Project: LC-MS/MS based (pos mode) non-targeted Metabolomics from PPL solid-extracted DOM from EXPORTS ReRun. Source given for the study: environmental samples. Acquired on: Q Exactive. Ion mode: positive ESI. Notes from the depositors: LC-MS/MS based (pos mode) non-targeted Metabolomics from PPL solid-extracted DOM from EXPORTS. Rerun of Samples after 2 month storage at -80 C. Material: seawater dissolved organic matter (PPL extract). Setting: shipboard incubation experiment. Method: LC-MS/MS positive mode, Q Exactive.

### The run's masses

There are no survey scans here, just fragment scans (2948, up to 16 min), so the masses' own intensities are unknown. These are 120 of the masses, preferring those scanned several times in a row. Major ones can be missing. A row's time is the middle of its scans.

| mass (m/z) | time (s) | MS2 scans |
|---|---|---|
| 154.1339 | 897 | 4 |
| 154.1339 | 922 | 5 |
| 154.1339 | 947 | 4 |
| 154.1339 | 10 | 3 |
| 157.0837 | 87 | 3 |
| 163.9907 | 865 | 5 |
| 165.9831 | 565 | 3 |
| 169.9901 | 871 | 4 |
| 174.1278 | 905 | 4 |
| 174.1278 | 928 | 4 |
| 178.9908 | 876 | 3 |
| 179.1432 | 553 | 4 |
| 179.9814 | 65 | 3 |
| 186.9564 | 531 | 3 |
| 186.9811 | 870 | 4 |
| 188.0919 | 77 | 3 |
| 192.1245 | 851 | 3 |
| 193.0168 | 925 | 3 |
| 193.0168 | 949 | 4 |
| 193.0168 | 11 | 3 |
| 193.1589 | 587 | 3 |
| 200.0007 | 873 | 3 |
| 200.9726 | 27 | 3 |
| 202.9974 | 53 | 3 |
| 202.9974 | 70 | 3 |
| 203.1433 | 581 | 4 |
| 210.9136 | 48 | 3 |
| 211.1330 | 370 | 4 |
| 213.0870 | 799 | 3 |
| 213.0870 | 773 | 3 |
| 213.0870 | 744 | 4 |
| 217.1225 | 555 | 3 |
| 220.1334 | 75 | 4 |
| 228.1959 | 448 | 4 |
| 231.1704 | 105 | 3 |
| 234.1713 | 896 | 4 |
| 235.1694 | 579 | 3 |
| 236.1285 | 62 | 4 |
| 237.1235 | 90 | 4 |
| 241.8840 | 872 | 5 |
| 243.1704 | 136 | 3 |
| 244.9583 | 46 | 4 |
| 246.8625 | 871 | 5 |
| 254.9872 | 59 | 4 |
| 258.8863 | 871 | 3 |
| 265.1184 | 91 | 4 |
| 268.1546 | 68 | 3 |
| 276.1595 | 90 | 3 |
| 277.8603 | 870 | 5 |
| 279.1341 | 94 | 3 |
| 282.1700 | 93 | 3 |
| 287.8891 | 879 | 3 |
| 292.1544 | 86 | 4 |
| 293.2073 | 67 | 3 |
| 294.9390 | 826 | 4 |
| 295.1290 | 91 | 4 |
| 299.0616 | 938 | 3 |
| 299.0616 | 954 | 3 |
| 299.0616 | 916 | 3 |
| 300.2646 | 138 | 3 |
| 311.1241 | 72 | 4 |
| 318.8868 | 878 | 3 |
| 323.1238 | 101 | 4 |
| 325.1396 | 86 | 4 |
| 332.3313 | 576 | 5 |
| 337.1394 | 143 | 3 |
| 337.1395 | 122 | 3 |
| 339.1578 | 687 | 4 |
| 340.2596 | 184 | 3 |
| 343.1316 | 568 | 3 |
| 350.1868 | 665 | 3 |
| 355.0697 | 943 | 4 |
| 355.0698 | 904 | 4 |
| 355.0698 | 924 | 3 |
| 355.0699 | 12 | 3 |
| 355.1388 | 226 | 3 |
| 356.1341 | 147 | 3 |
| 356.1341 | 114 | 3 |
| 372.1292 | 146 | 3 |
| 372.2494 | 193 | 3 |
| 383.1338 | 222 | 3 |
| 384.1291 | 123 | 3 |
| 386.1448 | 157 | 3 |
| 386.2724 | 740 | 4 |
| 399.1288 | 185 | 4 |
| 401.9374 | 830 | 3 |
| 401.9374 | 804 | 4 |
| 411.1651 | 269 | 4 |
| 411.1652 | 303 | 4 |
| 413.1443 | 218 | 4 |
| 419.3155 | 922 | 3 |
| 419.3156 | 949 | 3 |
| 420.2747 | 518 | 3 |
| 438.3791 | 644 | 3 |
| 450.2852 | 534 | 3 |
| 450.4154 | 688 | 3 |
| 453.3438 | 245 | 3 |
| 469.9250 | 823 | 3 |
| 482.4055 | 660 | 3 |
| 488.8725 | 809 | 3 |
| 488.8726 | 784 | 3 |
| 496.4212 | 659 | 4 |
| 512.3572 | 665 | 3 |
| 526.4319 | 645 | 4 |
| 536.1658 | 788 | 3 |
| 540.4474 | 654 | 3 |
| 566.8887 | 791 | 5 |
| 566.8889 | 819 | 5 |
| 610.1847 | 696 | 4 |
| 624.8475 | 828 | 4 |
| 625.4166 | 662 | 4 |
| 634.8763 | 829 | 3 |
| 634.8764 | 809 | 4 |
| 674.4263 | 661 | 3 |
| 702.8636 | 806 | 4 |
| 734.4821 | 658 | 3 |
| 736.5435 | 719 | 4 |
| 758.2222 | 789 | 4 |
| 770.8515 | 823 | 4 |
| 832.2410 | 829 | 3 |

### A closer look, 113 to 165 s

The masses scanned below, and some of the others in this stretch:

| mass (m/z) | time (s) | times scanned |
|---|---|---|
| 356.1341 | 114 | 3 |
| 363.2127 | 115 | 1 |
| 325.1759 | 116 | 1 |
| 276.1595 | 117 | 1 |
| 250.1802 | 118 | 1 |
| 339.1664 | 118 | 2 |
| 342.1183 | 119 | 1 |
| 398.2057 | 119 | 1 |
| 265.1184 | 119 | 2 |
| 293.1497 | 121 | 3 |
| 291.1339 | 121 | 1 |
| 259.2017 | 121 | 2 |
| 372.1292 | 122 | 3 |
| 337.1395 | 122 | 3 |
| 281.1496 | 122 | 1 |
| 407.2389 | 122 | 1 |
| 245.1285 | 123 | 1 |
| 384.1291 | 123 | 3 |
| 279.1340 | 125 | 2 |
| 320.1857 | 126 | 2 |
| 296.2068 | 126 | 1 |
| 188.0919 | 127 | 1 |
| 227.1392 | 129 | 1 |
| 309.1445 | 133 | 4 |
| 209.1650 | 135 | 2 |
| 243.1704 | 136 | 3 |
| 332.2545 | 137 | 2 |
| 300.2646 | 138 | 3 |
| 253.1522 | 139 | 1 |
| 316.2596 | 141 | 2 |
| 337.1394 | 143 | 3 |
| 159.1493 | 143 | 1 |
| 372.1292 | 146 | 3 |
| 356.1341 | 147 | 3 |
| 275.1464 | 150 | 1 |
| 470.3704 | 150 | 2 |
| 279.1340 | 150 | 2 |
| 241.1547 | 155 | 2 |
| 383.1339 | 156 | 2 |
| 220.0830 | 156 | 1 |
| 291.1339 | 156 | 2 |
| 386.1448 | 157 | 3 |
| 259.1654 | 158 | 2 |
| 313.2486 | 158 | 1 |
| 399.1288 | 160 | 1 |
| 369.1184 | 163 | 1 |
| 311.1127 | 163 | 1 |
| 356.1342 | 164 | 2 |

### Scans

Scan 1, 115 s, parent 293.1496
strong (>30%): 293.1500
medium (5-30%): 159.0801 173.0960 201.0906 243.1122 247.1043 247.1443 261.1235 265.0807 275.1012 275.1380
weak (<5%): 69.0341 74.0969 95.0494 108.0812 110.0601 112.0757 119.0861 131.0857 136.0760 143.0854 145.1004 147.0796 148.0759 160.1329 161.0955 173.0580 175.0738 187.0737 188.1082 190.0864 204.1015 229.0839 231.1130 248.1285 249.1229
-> Ion formula probably C15H21N2O4+.
Peak formulas, by exact mass: m/z 293.1500 C15H21N2O4+ (precursor); m/z 261.1235 C14H17N2O3+; m/z 248.1285 C14H18NO3+; m/z 247.1443 C14H19N2O2+; m/z 231.1130 C13H15N2O2+; m/z 190.0864 C11H12NO2+; m/z 188.1082 C12H14NO+; m/z 173.0960 C12H13O+; m/z 159.0801 C11H11O+; m/z 148.0759 C9H10NO+; m/z 143.0854 C11H11+; m/z 136.0760 C8H10NO+; m/z 131.0857 C10H11+; m/z 119.0861 C9H11+; m/z 112.0757 C6H10NO+; m/z 110.0601 C6H8NO+; m/z 108.0812 C7H10N+; m/z 95.0494 C6H7O+; m/z 74.0969 C4H12N+; m/z 69.0341 C4H5O+

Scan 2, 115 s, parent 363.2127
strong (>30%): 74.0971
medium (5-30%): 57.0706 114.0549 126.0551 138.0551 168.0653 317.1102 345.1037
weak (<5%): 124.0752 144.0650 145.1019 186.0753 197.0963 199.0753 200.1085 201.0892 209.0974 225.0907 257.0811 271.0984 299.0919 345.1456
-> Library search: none. Formula candidates: C16H31N2O7+, score 0.15. Small ions: 138.0551 C7H8NO2+, 126.0551 C6H8NO2+, 114.0549 C5H8NO2+, 74.0971 C4H12N+.

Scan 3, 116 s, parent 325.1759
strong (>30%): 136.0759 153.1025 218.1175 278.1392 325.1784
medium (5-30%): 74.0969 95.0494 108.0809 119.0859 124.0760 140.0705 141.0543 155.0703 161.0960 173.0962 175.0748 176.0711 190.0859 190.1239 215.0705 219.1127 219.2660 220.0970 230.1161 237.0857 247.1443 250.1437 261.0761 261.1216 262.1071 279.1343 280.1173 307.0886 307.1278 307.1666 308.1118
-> Ion formula probably C16H25N2O5+.
Peak formulas, by exact mass: m/z 325.1784 C16H25N2O5+ (precursor); m/z 307.1666 C16H23N2O4+; m/z 279.1343 C14H19N2O4+; m/z 278.1392 C15H20NO4+; m/z 250.1437 C14H20NO3+; m/z 247.1443 C14H19N2O2+; m/z 220.0970 C12H14NO3+; m/z 219.1127 C12H15N2O2+; m/z 218.1175 C13H16NO2+; m/z 215.0705 C13H11O3+; m/z 190.1239 C12H16NO+; m/z 190.0859 C11H12NO2+; m/z 176.0711 C10H10NO2+; m/z 173.0962 C12H13O+; m/z 161.0960 C11H13O+; m/z 155.0703 C8H11O3+; m/z 153.1025 C8H13N2O+; m/z 141.0543 C7H9O3+; m/z 140.0705 C7H10NO2+; m/z 136.0759 C8H10NO+; m/z 124.0760 C7H10NO+; m/z 119.0859 C9H11+; m/z 108.0809 C7H10N+; m/z 95.0494 C6H7O+; m/z 74.0969 C4H12N+

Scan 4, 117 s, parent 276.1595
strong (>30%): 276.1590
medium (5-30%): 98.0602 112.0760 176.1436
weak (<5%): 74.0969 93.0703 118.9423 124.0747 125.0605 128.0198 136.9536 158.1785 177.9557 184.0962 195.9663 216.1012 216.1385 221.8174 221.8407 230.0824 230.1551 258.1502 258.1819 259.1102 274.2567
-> Composition C16H22NO3+; not identified further.

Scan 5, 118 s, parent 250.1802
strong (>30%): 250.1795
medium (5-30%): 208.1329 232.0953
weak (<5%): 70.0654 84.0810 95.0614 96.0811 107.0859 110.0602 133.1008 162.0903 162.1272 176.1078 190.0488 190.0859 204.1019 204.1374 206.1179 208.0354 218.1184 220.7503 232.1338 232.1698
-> Ion formula probably C15H24NO2+.

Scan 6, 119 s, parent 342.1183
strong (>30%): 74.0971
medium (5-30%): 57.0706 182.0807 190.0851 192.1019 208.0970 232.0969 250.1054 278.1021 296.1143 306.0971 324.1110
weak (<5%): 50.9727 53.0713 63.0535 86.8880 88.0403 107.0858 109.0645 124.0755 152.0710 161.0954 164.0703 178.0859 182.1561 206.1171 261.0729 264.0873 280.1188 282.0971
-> Likely formula C15H19NO8 ([M+H]+, ion C15H20NO8+).
Peak formulas, by exact mass: m/z 296.1143 C14H18NO6+; m/z 282.0971 C13H16NO6+; m/z 280.1188 C14H18NO5+; m/z 264.0873 C13H14NO5+; m/z 232.0969 C13H14NO3+; m/z 208.0970 C11H14NO3+; m/z 192.1019 C11H14NO2+; m/z 178.0859 C10H12NO2+; m/z 164.0703 C9H10NO2+; m/z 124.0755 C7H10NO+; m/z 107.0858 C8H11+; m/z 74.0971 C4H12N+; m/z 57.0706 C4H9+

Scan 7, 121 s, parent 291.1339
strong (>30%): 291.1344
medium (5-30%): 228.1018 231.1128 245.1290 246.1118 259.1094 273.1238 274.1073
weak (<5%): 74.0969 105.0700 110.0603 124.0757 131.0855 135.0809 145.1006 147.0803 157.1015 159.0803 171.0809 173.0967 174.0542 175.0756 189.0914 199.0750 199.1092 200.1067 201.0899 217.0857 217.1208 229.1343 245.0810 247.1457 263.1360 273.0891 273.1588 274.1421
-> Ion formula probably C15H19N2O4+.
Peak formulas, by exact mass: m/z 291.1344 C15H19N2O4+ (precursor); m/z 274.1073 C15H16NO4+; m/z 273.1238 C15H17N2O3+; m/z 259.1094 C14H15N2O3+; m/z 247.1457 C14H19N2O2+; m/z 245.1290 C14H17N2O2+; m/z 245.0810 C14H13O4+; m/z 231.1128 C13H15N2O2+; m/z 229.1343 C14H17N2O+; m/z 228.1018 C14H14NO2+; m/z 217.0857 C13H13O3+; m/z 200.1067 C13H14NO+; m/z 199.1092 C9H15N2O3+; m/z 199.0750 C13H11O2+; m/z 189.0914 C12H13O2+; m/z 175.0756 C11H11O2+; m/z 173.0967 C12H13O+; m/z 171.0809 C12H11O+; m/z 159.0803 C11H11O+; m/z 157.1015 C12H13+; m/z 147.0803 C10H11O+; m/z 145.1006 C11H13+; m/z 135.0809 C9H11O+; m/z 131.0855 C10H11+; m/z 124.0757 C7H10NO+; m/z 110.0603 C6H8NO+; m/z 105.0700 C8H9+; m/z 74.0969 C4H12N+

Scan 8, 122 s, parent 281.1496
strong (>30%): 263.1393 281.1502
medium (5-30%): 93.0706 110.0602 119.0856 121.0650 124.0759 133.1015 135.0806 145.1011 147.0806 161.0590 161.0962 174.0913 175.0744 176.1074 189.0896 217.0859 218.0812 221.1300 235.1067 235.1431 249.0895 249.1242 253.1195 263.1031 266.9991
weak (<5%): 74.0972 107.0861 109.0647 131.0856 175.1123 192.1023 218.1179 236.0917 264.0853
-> Ion formula probably C14H21N2O4+.
Peak formulas, by exact mass: m/z 281.1502 C14H21N2O4+ (precursor); m/z 263.1393 C14H19N2O3+; m/z 253.1195 C12H17N2O4+; m/z 249.1242 C13H17N2O3+; m/z 236.0917 C12H14NO4+; m/z 221.1300 C12H17N2O2+; m/z 218.1179 C13H16NO2+; m/z 218.0812 C12H12NO3+; m/z 217.0859 C13H13O3+; m/z 192.1023 C11H14NO2+; m/z 176.1074 C11H14NO+; m/z 175.1123 C12H15O+; m/z 174.0913 C11H12NO+; m/z 161.0962 C11H13O+; m/z 147.0806 C10H11O+; m/z 145.1011 C11H13+; m/z 135.0806 C9H11O+; m/z 133.1015 C10H13+; m/z 131.0856 C10H11+; m/z 124.0759 C7H10NO+; m/z 121.0650 C8H9O+; m/z 119.0856 C9H11+; m/z 110.0602 C6H8NO+; m/z 109.0647 C7H9O+; m/z 107.0861 C8H11+; m/z 93.0706 C7H9+; m/z 74.0972 C4H12N+

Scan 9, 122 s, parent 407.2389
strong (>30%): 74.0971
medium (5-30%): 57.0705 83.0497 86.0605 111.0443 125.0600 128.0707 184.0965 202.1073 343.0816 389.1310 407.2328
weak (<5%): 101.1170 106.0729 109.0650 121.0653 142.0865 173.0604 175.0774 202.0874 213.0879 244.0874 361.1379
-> Ion formula probably C18H35N2O8+. This ion alone may not settle the call.
Peak formulas, by exact mass: m/z 202.1073 C9H16NO4+; m/z 184.0965 C9H14NO3+; m/z 142.0865 C7H12NO2+; m/z 128.0707 C6H10NO2+; m/z 125.0600 C7H9O2+; m/z 111.0443 C6H7O2+; m/z 86.0605 C4H8NO+; m/z 83.0497 C5H7O+; m/z 74.0971 C4H12N+; m/z 57.0705 C4H9+

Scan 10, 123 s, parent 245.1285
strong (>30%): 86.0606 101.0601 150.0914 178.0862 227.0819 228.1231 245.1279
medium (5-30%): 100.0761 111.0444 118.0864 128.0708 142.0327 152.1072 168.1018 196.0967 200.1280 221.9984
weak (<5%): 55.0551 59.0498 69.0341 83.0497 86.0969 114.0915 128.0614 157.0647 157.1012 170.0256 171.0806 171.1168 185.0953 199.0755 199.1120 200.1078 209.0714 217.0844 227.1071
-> Ion formula probably C14H17N2O2+. This scan alone may not settle the call.
Peak formulas, by exact mass: m/z 245.1279 C14H17N2O2+ (precursor); m/z 178.0862 C10H12NO2+; m/z 171.0806 C12H11O+; m/z 168.1018 C9H14NO2+; m/z 152.1072 C9H14NO+; m/z 150.0914 C9H12NO+; m/z 128.0708 C6H10NO2+; m/z 118.0864 C5H12NO2+; m/z 114.0915 C6H12NO+; m/z 111.0444 C6H7O2+; m/z 101.0601 C5H9O2+; m/z 100.0761 C5H10NO+; m/z 86.0606 C4H8NO+; m/z 59.0498 C3H7O+

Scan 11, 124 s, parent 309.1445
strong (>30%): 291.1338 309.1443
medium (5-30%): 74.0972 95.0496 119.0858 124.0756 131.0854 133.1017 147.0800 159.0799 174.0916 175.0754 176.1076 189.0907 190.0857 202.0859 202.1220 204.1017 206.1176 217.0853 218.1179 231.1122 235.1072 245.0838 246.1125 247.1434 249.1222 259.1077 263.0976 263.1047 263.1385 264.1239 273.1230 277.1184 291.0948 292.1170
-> Likely formula C15H20N2O5 ([M+H]+, ion C15H21N2O5+).
Peak formulas, by exact mass: m/z 309.1443 C15H21N2O5+ (precursor); m/z 277.1184 C14H17N2O4+; m/z 264.1239 C14H18NO4+; m/z 259.1077 C14H15N2O3+; m/z 246.1125 C14H16NO3+; m/z 218.1179 C13H16NO2+; m/z 206.1176 C12H16NO2+; m/z 204.1017 C12H14NO2+; m/z 202.0859 C12H12NO2+; m/z 189.0907 C12H13O2+; m/z 176.1076 C11H14NO+; m/z 175.0754 C11H11O2+; m/z 174.0916 C11H12NO+; m/z 147.0800 C10H11O+; m/z 133.1017 C10H13+; m/z 131.0854 C10H11+; m/z 124.0756 C7H10NO+; m/z 119.0858 C9H11+; m/z 95.0496 C6H7O+; m/z 74.0972 C4H12N+

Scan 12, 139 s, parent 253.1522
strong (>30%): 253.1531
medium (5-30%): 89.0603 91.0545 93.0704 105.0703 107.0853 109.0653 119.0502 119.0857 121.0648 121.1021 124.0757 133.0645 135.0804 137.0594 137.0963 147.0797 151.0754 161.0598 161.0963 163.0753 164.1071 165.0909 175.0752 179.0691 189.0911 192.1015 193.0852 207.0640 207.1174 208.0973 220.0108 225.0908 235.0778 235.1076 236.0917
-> Likely formula C11H22N2O3 ([M+Na]+, ion C11H22N2NaO3+). This ion alone may not settle the call.
Peak formulas, by exact mass: m/z 253.1531 C11H22N2NaO3+ (precursor); m/z 179.0691 C8H12NaO3+; m/z 165.0909 C10H13O2+; m/z 164.1071 C10H14NO+; m/z 161.0963 C11H13O+; m/z 151.0754 C9H11O2+; m/z 137.0963 C9H13O+; m/z 137.0594 C8H9O2+; m/z 135.0804 C9H11O+; m/z 133.0645 C9H9O+; m/z 124.0757 C7H10NO+; m/z 121.1021 C9H13+; m/z 121.0648 C8H9O+; m/z 119.0857 C9H11+; m/z 119.0502 C8H7O+; m/z 109.0653 C7H9O+; m/z 107.0853 C8H11+; m/z 105.0703 C8H9+; m/z 93.0704 C7H9+; m/z 91.0545 C7H7+

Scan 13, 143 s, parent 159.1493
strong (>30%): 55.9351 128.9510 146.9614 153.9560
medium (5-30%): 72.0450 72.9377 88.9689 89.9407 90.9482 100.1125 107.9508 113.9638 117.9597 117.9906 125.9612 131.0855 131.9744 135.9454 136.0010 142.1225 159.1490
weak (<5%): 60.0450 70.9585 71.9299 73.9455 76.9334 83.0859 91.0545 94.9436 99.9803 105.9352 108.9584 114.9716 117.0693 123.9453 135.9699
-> Composition C8H19N2O+; not identified further. May be an in-source fragment. Much of the strong signal is not assigned to this ion.

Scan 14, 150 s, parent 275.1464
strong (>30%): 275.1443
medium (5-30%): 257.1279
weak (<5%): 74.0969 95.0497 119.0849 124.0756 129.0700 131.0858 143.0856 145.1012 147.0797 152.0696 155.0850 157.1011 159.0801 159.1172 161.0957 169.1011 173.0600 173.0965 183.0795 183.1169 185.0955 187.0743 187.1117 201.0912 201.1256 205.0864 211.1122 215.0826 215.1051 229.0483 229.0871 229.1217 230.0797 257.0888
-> Probably not a sample metabolite as such: calcium adduct ion, CaC11H27N2OS+.

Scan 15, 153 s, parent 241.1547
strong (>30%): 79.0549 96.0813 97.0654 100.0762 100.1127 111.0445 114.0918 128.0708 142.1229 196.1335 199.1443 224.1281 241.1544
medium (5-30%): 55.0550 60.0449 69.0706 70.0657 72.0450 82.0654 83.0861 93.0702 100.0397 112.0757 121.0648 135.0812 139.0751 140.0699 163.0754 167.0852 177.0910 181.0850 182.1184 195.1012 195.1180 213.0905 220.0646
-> Likely formula C12H20N2O3 ([M+H]+, ion C12H21N2O3+).
Peak formulas, by exact mass: m/z 241.1544 C12H21N2O3+ (precursor); m/z 224.1281 C12H18NO3+; m/z 199.1443 C10H19N2O2+; m/z 196.1335 C11H18NO2+; m/z 195.1012 C11H15O3+; m/z 182.1184 C10H16NO2+; m/z 177.0910 C11H13O2+; m/z 163.0754 C10H11O2+; m/z 142.1229 C8H16NO+; m/z 139.0751 C8H11O2+; m/z 135.0812 C9H11O+; m/z 128.0708 C6H10NO2+; m/z 121.0648 C8H9O+; m/z 114.0918 C6H12NO+; m/z 112.0757 C6H10NO+; m/z 111.0445 C6H7O2+; m/z 100.1127 C6H14N+; m/z 100.0762 C5H10NO+; m/z 100.0397 C4H6NO2+; m/z 97.0654 C6H9O+; m/z 96.0813 C6H10N+; m/z 93.0702 C7H9+; m/z 83.0861 C6H11+; m/z 82.0654 C5H8N+; m/z 79.0549 C6H7+; m/z 72.0450 C3H6NO+; m/z 70.0657 C4H8N+; m/z 69.0706 C5H9+; m/z 60.0449 C2H6NO+; m/z 55.0550 C4H7+

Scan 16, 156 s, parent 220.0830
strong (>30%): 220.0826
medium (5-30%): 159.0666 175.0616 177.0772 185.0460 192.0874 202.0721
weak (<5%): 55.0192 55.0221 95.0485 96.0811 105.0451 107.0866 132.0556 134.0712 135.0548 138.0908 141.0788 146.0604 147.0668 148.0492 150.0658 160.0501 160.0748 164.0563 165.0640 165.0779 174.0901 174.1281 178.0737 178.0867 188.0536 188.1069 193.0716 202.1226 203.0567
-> [M+H]+ of C9H9N5O2; probably 2-amino-6-propanoyl-3H-pteridin-4-one, CCC(=O)c1cnc2nc(N)[nH]c(=O)c2n1 or a near isomer. Likely class: Pteridines and derivatives.
Candidates for C9H9N5O2 [M+H]+, with the chance of each: 2-amino-6-propanoyl-3H-pteridin-4-one, CCC(=O)c1cnc2nc(N)[nH]c(=O)c2n1 0.46; Nc1nc2n[nH]c(CC#CCO)c2c(=O)[nH]1 0.07; not listed 0.47
Peak formulas, by exact mass: m/z 220.0826 C9H10N5O2+ (precursor); m/z 203.0567 C9H7N4O2+; m/z 202.0721 C9H8N5O+; m/z 193.0716 C8H9N4O2+; m/z 185.0460 C9H5N4O+; m/z 178.0737 C7H8N5O+; m/z 177.0772 C8H9N4O+; m/z 175.0616 C8H7N4O+; m/z 165.0779 C7H9N4O+; m/z 164.0563 C6H6N5O+; m/z 160.0501 C8H6N3O+; m/z 159.0666 C8H7N4+; m/z 150.0658 C7H8N3O+; m/z 147.0668 C7H7N4+; m/z 134.0712 C7H8N3+; m/z 132.0556 C7H6N3+; m/z 96.0811 C6H10N+

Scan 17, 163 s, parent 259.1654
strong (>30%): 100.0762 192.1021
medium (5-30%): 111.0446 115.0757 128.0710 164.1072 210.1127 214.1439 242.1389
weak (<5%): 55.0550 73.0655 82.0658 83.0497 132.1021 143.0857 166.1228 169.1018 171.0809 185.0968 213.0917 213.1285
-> Composition C12H23N2O4+; not identified further.
Peak formulas, by exact mass: m/z 242.1389 C12H20NO4+; m/z 214.1439 C11H20NO3+; m/z 210.1127 C11H16NO3+; m/z 192.1021 C11H14NO2+; m/z 166.1228 C10H16NO+; m/z 164.1072 C10H14NO+; m/z 132.1021 C6H14NO2+; m/z 128.0710 C6H10NO2+; m/z 115.0757 C6H11O2+; m/z 111.0446 C6H7O2+; m/z 100.0762 C5H10NO+

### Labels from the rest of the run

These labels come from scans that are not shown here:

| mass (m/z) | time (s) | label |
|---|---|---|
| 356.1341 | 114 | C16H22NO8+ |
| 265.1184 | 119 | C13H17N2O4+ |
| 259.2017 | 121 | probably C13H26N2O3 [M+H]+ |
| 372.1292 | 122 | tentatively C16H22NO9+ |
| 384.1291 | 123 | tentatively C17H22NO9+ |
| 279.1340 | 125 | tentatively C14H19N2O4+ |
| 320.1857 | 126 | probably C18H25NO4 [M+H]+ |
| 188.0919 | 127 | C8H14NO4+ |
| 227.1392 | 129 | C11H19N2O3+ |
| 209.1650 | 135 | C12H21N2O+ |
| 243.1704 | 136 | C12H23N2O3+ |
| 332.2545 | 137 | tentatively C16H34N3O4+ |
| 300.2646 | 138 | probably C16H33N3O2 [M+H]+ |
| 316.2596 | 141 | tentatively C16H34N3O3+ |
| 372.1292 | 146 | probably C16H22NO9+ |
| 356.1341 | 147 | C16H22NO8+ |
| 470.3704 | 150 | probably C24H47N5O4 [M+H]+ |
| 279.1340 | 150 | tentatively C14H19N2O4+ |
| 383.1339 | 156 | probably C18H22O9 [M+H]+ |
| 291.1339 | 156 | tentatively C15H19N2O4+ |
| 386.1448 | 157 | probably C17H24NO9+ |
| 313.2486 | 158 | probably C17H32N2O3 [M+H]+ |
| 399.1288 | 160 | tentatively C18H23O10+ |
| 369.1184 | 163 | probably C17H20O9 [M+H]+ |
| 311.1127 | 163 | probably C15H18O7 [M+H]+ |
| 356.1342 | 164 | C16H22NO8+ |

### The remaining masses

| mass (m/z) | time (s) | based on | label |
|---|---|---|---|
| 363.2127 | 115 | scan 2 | unknown |
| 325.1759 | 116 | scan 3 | tentatively C16H25N2O5+ |
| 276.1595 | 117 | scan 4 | probably C16H22NO3+ |
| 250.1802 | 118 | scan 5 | tentatively C15H24NO2+ |
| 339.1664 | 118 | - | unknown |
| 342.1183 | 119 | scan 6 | probably C15H19NO8 [M+H]+ |
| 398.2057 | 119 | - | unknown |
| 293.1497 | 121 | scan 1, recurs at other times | tentatively C15H21N2O4+ (perhaps background, or a peak's tail) |
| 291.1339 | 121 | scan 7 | tentatively C15H19N2O4+ |
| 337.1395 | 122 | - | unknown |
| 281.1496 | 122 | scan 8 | tentatively C14H21N2O4+ |
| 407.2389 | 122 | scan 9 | tentatively C18H35N2O8+ |
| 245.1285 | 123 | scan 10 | tentatively C14H17N2O2+ |
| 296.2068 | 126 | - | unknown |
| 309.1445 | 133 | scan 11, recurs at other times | probably C15H20N2O5 [M+H]+ (perhaps background, or a peak's tail) |
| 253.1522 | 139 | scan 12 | probably C11H22N2O3 [M+Na]+ |
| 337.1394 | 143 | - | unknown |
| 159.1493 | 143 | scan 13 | probably C8H19N2O+ (the spectrum may be mixed) |
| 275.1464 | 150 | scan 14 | probably a calcium adduct ion |
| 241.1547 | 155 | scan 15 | probably C12H20N2O3 [M+H]+ |
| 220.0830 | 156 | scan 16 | likely 2-amino-6-propanoyl-3H-pteridin-4-one or an isomer, C9H9N5O2 [M+H]+ |
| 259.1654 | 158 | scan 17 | C12H23N2O4+ |